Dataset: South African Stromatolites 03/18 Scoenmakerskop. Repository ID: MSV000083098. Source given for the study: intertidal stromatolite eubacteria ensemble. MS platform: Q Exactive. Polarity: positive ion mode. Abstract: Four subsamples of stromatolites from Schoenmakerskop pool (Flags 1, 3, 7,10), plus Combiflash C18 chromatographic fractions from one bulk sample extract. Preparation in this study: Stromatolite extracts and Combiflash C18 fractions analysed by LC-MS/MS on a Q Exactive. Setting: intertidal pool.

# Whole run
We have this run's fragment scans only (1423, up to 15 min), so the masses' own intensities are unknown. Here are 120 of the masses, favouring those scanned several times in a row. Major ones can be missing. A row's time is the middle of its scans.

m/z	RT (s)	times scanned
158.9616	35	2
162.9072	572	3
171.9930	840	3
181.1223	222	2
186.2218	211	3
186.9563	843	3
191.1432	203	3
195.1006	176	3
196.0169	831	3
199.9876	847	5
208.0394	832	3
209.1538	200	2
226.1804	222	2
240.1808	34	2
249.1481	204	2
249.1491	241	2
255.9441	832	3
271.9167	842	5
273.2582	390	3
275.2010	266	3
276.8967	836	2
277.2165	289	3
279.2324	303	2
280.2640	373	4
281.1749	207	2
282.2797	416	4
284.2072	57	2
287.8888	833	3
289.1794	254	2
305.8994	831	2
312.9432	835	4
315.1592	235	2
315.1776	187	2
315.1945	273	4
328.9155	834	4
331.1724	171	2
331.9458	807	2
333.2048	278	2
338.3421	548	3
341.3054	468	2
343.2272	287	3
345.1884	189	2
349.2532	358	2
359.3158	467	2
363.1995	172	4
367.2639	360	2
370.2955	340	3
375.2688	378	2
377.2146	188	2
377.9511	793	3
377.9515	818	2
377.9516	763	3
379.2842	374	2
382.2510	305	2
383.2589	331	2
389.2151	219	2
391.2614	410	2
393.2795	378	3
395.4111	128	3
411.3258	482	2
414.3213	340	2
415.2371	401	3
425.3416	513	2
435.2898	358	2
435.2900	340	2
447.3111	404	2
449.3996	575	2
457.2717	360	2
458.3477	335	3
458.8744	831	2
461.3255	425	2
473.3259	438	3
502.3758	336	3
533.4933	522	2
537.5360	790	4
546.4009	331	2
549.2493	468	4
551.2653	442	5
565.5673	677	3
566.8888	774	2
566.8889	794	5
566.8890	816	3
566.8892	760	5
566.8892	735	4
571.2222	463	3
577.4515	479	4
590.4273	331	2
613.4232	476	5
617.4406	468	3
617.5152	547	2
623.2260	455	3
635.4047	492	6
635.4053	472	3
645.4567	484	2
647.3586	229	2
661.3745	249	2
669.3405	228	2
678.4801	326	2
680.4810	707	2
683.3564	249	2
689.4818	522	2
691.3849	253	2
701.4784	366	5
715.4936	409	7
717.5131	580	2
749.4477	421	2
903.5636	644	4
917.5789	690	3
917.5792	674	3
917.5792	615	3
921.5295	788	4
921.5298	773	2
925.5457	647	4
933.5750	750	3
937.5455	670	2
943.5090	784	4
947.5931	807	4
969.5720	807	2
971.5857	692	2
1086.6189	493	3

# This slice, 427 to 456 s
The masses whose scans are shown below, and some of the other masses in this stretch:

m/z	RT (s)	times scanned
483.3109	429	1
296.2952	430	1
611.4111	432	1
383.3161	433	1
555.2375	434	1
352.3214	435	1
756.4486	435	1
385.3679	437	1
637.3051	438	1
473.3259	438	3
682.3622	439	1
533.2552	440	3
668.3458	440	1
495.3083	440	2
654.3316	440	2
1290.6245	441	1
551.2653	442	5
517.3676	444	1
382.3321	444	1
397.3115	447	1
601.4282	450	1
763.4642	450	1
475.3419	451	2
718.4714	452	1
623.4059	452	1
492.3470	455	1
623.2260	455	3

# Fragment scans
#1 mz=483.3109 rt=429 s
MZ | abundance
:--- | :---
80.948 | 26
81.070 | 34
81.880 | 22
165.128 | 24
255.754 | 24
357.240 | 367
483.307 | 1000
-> Tentative composition C28H44NaO5+. Another ion of the same compound would help confirm this.
Fragment ions: 81.070 C6H9+; 165.128 C11H17O+; 357.240 C21H34NaO3+; 483.307 precursor

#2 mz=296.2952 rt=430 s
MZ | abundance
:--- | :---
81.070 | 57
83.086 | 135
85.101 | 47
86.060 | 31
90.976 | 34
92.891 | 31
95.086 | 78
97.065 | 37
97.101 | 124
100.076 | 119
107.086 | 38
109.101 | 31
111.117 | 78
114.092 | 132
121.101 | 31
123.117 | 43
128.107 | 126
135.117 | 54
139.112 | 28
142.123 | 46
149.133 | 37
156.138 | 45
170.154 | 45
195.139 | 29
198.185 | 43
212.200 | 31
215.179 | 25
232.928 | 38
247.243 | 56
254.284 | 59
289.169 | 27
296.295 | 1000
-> Ion C19H38NO+, likely [M+H]+ of C19H37NO; structure open.
Fragment ions: 81.070 C6H9+; 83.086 C6H11+; 85.101 C6H13+; 86.060 C4H8NO+; 95.086 C7H11+; 97.065 C6H9O+; 97.101 C7H13+; 100.076 C5H10NO+; 107.086 C8H11+; 109.101 C8H13+; 111.117 C8H15+; 114.092 C6H12NO+; 121.101 C9H13+; 123.117 C9H15+; 128.107 C7H14NO+; 135.117 C10H15+; 139.112 C9H15O+; 142.123 C8H16NO+; 149.133 C11H17+; 156.138 C9H18NO+; 170.154 C10H20NO+; 198.185 C12H24NO+ loss of C7H14; 247.243 C18H31+; 254.284 C17H36N+ loss of C2H2O; 296.295 precursor

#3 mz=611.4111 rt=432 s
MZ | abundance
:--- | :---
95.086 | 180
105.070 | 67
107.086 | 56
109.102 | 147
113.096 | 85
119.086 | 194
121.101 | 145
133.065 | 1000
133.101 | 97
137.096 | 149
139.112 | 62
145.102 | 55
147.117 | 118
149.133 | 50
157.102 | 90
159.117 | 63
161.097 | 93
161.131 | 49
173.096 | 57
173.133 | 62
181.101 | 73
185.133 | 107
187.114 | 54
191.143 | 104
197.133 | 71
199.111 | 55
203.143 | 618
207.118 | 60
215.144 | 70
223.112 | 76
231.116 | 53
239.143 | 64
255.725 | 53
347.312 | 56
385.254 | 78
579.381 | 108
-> Tentative composition C41H55O4+. Likely class: Prenol lipids.
Fragment ions: 95.086 C7H11+; 105.070 C8H9+; 107.086 C8H11+; 109.102 C8H13+; 113.096 C7H13O+; 119.086 C9H11+; 121.101 C9H13+; 133.065 C9H9O+; 133.101 C10H13+; 137.096 C9H13O+; 139.112 C9H15O+; 145.102 C11H13+; 147.117 C11H15+; 149.133 C11H17+; 157.102 C12H13+; 159.117 C12H15+; 161.097 C11H13O+; 173.096 C12H13O+; 173.133 C13H17+; 181.101 C14H13+; 185.133 C14H17+; 191.143 C13H19O+; 197.133 C15H17+; 199.111 C14H15O+; 203.143 C14H19O+; 207.118 C16H15+; 215.144 C15H19O+; 223.112 C16H15O+; 231.116 C18H15+; 239.143 C17H19O+; 385.254 C28H33O+

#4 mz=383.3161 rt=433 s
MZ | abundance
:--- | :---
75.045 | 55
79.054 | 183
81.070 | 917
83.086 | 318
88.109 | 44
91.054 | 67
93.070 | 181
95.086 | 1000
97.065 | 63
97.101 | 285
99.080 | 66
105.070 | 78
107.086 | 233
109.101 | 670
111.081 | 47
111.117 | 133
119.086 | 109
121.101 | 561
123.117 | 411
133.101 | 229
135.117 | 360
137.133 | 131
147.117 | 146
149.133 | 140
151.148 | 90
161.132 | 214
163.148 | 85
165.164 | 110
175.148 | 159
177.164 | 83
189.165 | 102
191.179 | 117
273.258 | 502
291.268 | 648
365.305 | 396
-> Ion C23H43O4+, likely [M+H]+ of C23H42O4; structure open. Likely class: Glycerolipids.
Fragment ions: 75.045 C3H7O2+; 79.054 C6H7+; 81.070 C6H9+; 83.086 C6H11+; 91.054 C7H7+; 93.070 C7H9+; 95.086 C7H11+; 97.065 C6H9O+; 97.101 C7H13+; 99.080 C6H11O+; 105.070 C8H9+; 107.086 C8H11+; 109.101 C8H13+; 111.081 C7H11O+; 111.117 C8H15+; 119.086 C9H11+; 121.101 C9H13+; 123.117 C9H15+; 133.101 C10H13+; 135.117 C10H15+; 137.133 C10H17+; 147.117 C11H15+; 149.133 C11H17+; 151.148 C11H19+; 161.132 C12H17+; 163.148 C12H19+; 165.164 C12H21+; 175.148 C13H19+; 177.164 C13H21+; 189.165 C14H21+; 191.179 C14H23+; 273.258 C20H33+; 291.268 C20H35O+ loss of C3H8O3; 365.305 C23H41O3+ loss of H2O

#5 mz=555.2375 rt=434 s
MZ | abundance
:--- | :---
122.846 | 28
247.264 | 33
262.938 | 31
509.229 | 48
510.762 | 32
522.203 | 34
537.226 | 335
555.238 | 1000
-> Ion C33H32N4NaO3+, likely [M+Na]+ of C33H32N4O3; structure open. Likely class: Tetrapyrroles and derivatives. Another ion of the same compound would help confirm this.
Fragment ions: 537.226 C33H30N4NaO2+ loss of H2O; 555.238 precursor

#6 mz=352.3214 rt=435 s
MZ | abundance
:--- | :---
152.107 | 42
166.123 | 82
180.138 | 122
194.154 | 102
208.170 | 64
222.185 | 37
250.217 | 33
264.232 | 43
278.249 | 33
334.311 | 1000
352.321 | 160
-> Ion C22H42NO2+, likely [M+H]+ of C22H41NO2; structure open.
Fragment ions: 152.107 C9H14NO+; 166.123 C10H16NO+; 180.138 C11H18NO+; 194.154 C12H20NO+; 208.170 C13H22NO+; 264.232 C17H30NO+ loss of C5H12O; 334.311 C22H40NO+ loss of H2O; 352.321 precursor

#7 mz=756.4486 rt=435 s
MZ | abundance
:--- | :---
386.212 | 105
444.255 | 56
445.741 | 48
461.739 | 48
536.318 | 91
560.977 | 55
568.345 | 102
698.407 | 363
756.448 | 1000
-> Ranked ion formulas (unconfirmed): C46H62NO8+ 0.36.

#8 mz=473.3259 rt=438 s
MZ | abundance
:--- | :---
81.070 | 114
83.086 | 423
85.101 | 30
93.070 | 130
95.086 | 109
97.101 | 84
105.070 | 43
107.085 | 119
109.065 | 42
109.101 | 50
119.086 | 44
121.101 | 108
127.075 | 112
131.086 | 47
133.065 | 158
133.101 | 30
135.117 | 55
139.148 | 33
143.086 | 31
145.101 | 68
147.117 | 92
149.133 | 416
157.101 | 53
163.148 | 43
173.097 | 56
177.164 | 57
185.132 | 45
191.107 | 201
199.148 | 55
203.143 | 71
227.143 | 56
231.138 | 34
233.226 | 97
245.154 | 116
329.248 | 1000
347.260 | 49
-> Ion C29H45O5+, likely [M+H]+ of C29H44O5; structure open.
Fragment ions: 81.070 C6H9+; 83.086 C6H11+; 93.070 C7H9+; 95.086 C7H11+; 97.101 C7H13+; 105.070 C8H9+; 107.085 C8H11+; 109.065 C7H9O+; 109.101 C8H13+; 119.086 C9H11+; 121.101 C9H13+; 127.075 C7H11O2+; 131.086 C10H11+; 133.065 C9H9O+; 135.117 C10H15+; 145.101 C11H13+; 147.117 C11H15+; 149.133 C11H17+; 157.101 C12H13+; 163.148 C12H19+; 173.097 C12H13O+; 177.164 C13H21+; 185.132 C14H17+; 191.107 C12H15O2+; 199.148 C15H19+; 203.143 C14H19O+; 227.143 C16H19O+; 233.226 C17H29+; 245.154 C16H21O2+; 329.248 C22H33O2+; 347.260 C22H35O3+

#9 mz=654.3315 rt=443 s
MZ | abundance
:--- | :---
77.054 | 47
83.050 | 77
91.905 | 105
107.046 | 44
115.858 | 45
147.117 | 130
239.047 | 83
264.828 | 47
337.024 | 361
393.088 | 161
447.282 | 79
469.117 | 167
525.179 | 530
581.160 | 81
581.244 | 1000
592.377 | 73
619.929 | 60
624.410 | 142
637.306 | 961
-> [M+NH4]+ of C33H50O8P2; best candidate, uncertain: CC(C)(C)c1ccc(OP2(=O)OCC3(CO2)COP(=O)(Oc2ccc(C(C)(C)C)cc2C(C)(C)C)OC3)c(C(C)(C)C)c1. Likely class: Organic phosphoric acids and derivatives.
Ranked candidates for C33H50O8P2 [M+NH4]+: 0.65 CC(C)(C)c1ccc(OP2(=O)OCC3(CO2)COP(=O)(Oc2ccc(C(C)(C)C)cc2C(C)(C)C)OC3)c(C(C)(C)C)c1; 0.35 other
Fragment ions: 83.050 C5H7O+; 147.117 C11H15+; 239.047 C11H12O4P+; 337.024 C11H15O8P2+; 393.088 C15H23O8P2+; 469.117 C21H27O8P2+; 525.179 C25H35O8P2+; 581.244 C29H43O8P2+ loss of C4H11N; 637.306 C33H51O8P2+ loss of NH3

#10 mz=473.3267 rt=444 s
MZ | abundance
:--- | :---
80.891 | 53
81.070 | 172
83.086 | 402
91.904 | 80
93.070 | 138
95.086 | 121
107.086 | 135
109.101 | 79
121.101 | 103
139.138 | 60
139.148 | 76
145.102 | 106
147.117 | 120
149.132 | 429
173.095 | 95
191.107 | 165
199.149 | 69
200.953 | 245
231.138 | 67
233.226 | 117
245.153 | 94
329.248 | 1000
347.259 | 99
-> Ion C29H45O5+, likely [M+H]+ of C29H44O5; structure open.
Fragment ions: 81.070 C6H9+; 83.086 C6H11+; 93.070 C7H9+; 95.086 C7H11+; 107.086 C8H11+; 109.101 C8H13+; 121.101 C9H13+; 139.148 C10H19+; 145.102 C11H13+; 147.117 C11H15+; 149.132 C11H17+; 191.107 C12H15O2+; 199.149 C15H19+; 231.138 C15H19O2+; 233.226 C17H29+; 245.153 C16H21O2+; 329.248 C22H33O2+; 347.259 C22H35O3+

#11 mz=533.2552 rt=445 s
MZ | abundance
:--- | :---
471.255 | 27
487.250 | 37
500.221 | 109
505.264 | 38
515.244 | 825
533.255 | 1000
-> Ion C33H33N4O3+, likely [M+H]+ of C33H32N4O3; structure open.
Fragment ions: 487.250 C32H31N4O+ loss of CH2O2; 500.221 C32H28N4O2+•; 515.244 C33H31N4O2+ loss of H2O; 533.255 precursor

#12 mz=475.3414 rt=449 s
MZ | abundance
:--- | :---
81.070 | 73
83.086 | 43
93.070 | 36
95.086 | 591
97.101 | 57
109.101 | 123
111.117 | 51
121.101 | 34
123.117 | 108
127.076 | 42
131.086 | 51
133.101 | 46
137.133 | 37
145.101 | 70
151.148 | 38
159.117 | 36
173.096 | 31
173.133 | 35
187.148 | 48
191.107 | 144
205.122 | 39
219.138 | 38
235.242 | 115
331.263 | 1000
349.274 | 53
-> The ion is C29H47O5+.
Fragment ions: 81.070 C6H9+; 83.086 C6H11+; 95.086 C7H11+; 97.101 C7H13+; 109.101 C8H13+; 111.117 C8H15+; 123.117 C9H15+; 127.076 C7H11O2+; 131.086 C10H11+; 133.101 C10H13+; 145.101 C11H13+; 187.148 C14H19+; 191.107 C12H15O2+; 235.242 C17H31+; 331.263 C22H35O2+; 349.274 C22H37O3+

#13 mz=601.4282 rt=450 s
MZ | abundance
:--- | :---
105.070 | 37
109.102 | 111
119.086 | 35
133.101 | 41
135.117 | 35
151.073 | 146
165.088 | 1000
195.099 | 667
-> Small ions: 109.102 C8H13+.

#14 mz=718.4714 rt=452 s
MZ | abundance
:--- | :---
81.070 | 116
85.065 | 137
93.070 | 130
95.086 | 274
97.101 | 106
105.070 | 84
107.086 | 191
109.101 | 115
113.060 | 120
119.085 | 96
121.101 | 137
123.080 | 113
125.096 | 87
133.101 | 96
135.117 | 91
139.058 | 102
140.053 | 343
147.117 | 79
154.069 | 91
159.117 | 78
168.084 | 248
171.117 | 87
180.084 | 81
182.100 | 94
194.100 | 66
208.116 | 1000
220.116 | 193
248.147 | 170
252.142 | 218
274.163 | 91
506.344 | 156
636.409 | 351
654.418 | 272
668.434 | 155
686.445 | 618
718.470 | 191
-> Mass differences fit CH4O to 686.445. Small ions: 171.117 C13H15+, 159.117 C12H15+, 147.117 C11H15+, 135.117 C10H15+, 133.101 C10H13+, 125.096 C8H13O+, 123.080 C8H11O+, 121.101 C9H13+, 119.085 C9H11+, 113.060 C6H9O2+, 109.101 C8H13+, 107.086 C8H11+, 105.070 C8H9+, 97.101 C7H13+, 95.086 C7H11+, 93.070 C7H9+, 85.065 C5H9O+, 81.070 C6H9+.

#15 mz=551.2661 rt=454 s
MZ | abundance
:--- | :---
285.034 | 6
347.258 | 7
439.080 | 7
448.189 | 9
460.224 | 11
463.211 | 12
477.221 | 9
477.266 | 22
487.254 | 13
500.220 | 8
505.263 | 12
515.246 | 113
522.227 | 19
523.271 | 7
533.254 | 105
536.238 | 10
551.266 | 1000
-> Tentative composition C33H35N4O4+. Another ion of the same compound would help confirm this.
Fragment ions: 460.224 C27H30N3O4+ loss of C6H5N; 477.266 C31H33N4O+ loss of C2H2O3; 515.246 C33H31N4O2+ loss of 2 H2O; 522.227 C31H30N4O4+•; 523.271 C32H35N4O3+ loss of CO; 533.254 C33H33N4O3+ loss of H2O; 551.266 precursor

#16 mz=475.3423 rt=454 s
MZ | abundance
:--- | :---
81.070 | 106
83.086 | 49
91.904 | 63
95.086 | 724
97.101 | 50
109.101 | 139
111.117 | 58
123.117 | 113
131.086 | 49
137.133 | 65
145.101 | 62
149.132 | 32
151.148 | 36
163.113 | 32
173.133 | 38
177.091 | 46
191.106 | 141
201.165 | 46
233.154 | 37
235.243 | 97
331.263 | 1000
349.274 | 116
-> The ion is C29H47O5+.
Fragment ions: 81.070 C6H9+; 83.086 C6H11+; 95.086 C7H11+; 97.101 C7H13+; 109.101 C8H13+; 111.117 C8H15+; 123.117 C9H15+; 131.086 C10H11+; 137.133 C10H17+; 145.101 C11H13+; 177.091 C11H13O2+; 191.106 C12H15O2+; 201.165 C15H21+; 235.243 C17H31+; 331.263 C22H35O2+; 349.274 C22H37O3+

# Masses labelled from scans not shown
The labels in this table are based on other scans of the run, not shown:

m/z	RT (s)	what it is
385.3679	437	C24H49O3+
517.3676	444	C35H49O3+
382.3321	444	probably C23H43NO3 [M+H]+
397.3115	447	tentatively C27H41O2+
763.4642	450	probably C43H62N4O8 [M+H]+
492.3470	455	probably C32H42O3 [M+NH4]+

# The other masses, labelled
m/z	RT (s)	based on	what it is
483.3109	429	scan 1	tentatively C28H44NaO5+
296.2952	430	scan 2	probably C19H37NO [M+H]+
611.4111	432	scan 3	tentatively C41H55O4+
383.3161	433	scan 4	probably C23H42O4 [M+H]+
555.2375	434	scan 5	probably C33H32N4O3 [M+Na]+
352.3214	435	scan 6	probably C22H41NO2 [M+H]+
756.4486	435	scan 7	unlabelled
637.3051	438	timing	probably [M+H]+ of the molecule that gives 654.3316 (C33H50O8P2), usually a lab contaminant
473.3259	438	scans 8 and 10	probably C29H44O5 [M+H]+
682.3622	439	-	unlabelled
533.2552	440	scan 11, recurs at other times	probably C33H32N4O3 [M+H]+ (perhaps background, or a peak's tail)
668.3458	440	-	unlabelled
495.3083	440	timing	probably [M+Na]+ of the molecule that gives 473.3259 (C29H44O5)
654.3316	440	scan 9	tentatively CC(C)(C)c1ccc(OP2(=O)OCC3(CO2)COP(=O)(Oc2ccc(C(C)(C)C)cc2C(C)(C)C)OC3)c(C(C)(C)C)c1, C33H50O8P2 [M+NH4]+, usually a lab contaminant
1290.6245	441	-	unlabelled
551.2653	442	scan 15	tentatively C33H35N4O4+
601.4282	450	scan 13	unlabelled
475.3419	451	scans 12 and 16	C29H47O5+
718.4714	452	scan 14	unlabelled
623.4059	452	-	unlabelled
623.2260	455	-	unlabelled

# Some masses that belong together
- At 438 s, 2 masses probably come from one molecule, C29H44O5: 473.3259 [M+H]+ and 495.3083 [M+Na]+.
- At 440 s, 2 masses probably come from one molecule, tentatively CC(C)(C)c1ccc(OP2(=O)OCC3(CO2)COP(=O)(Oc2ccc(C(C)(C)C)cc2C(C)(C)C)OC3)c(C(C)(C)C)c1 (C33H50O8P2), usually a lab contaminant: 654.3316 [M+NH4]+ and 637.3051 [M+H]+.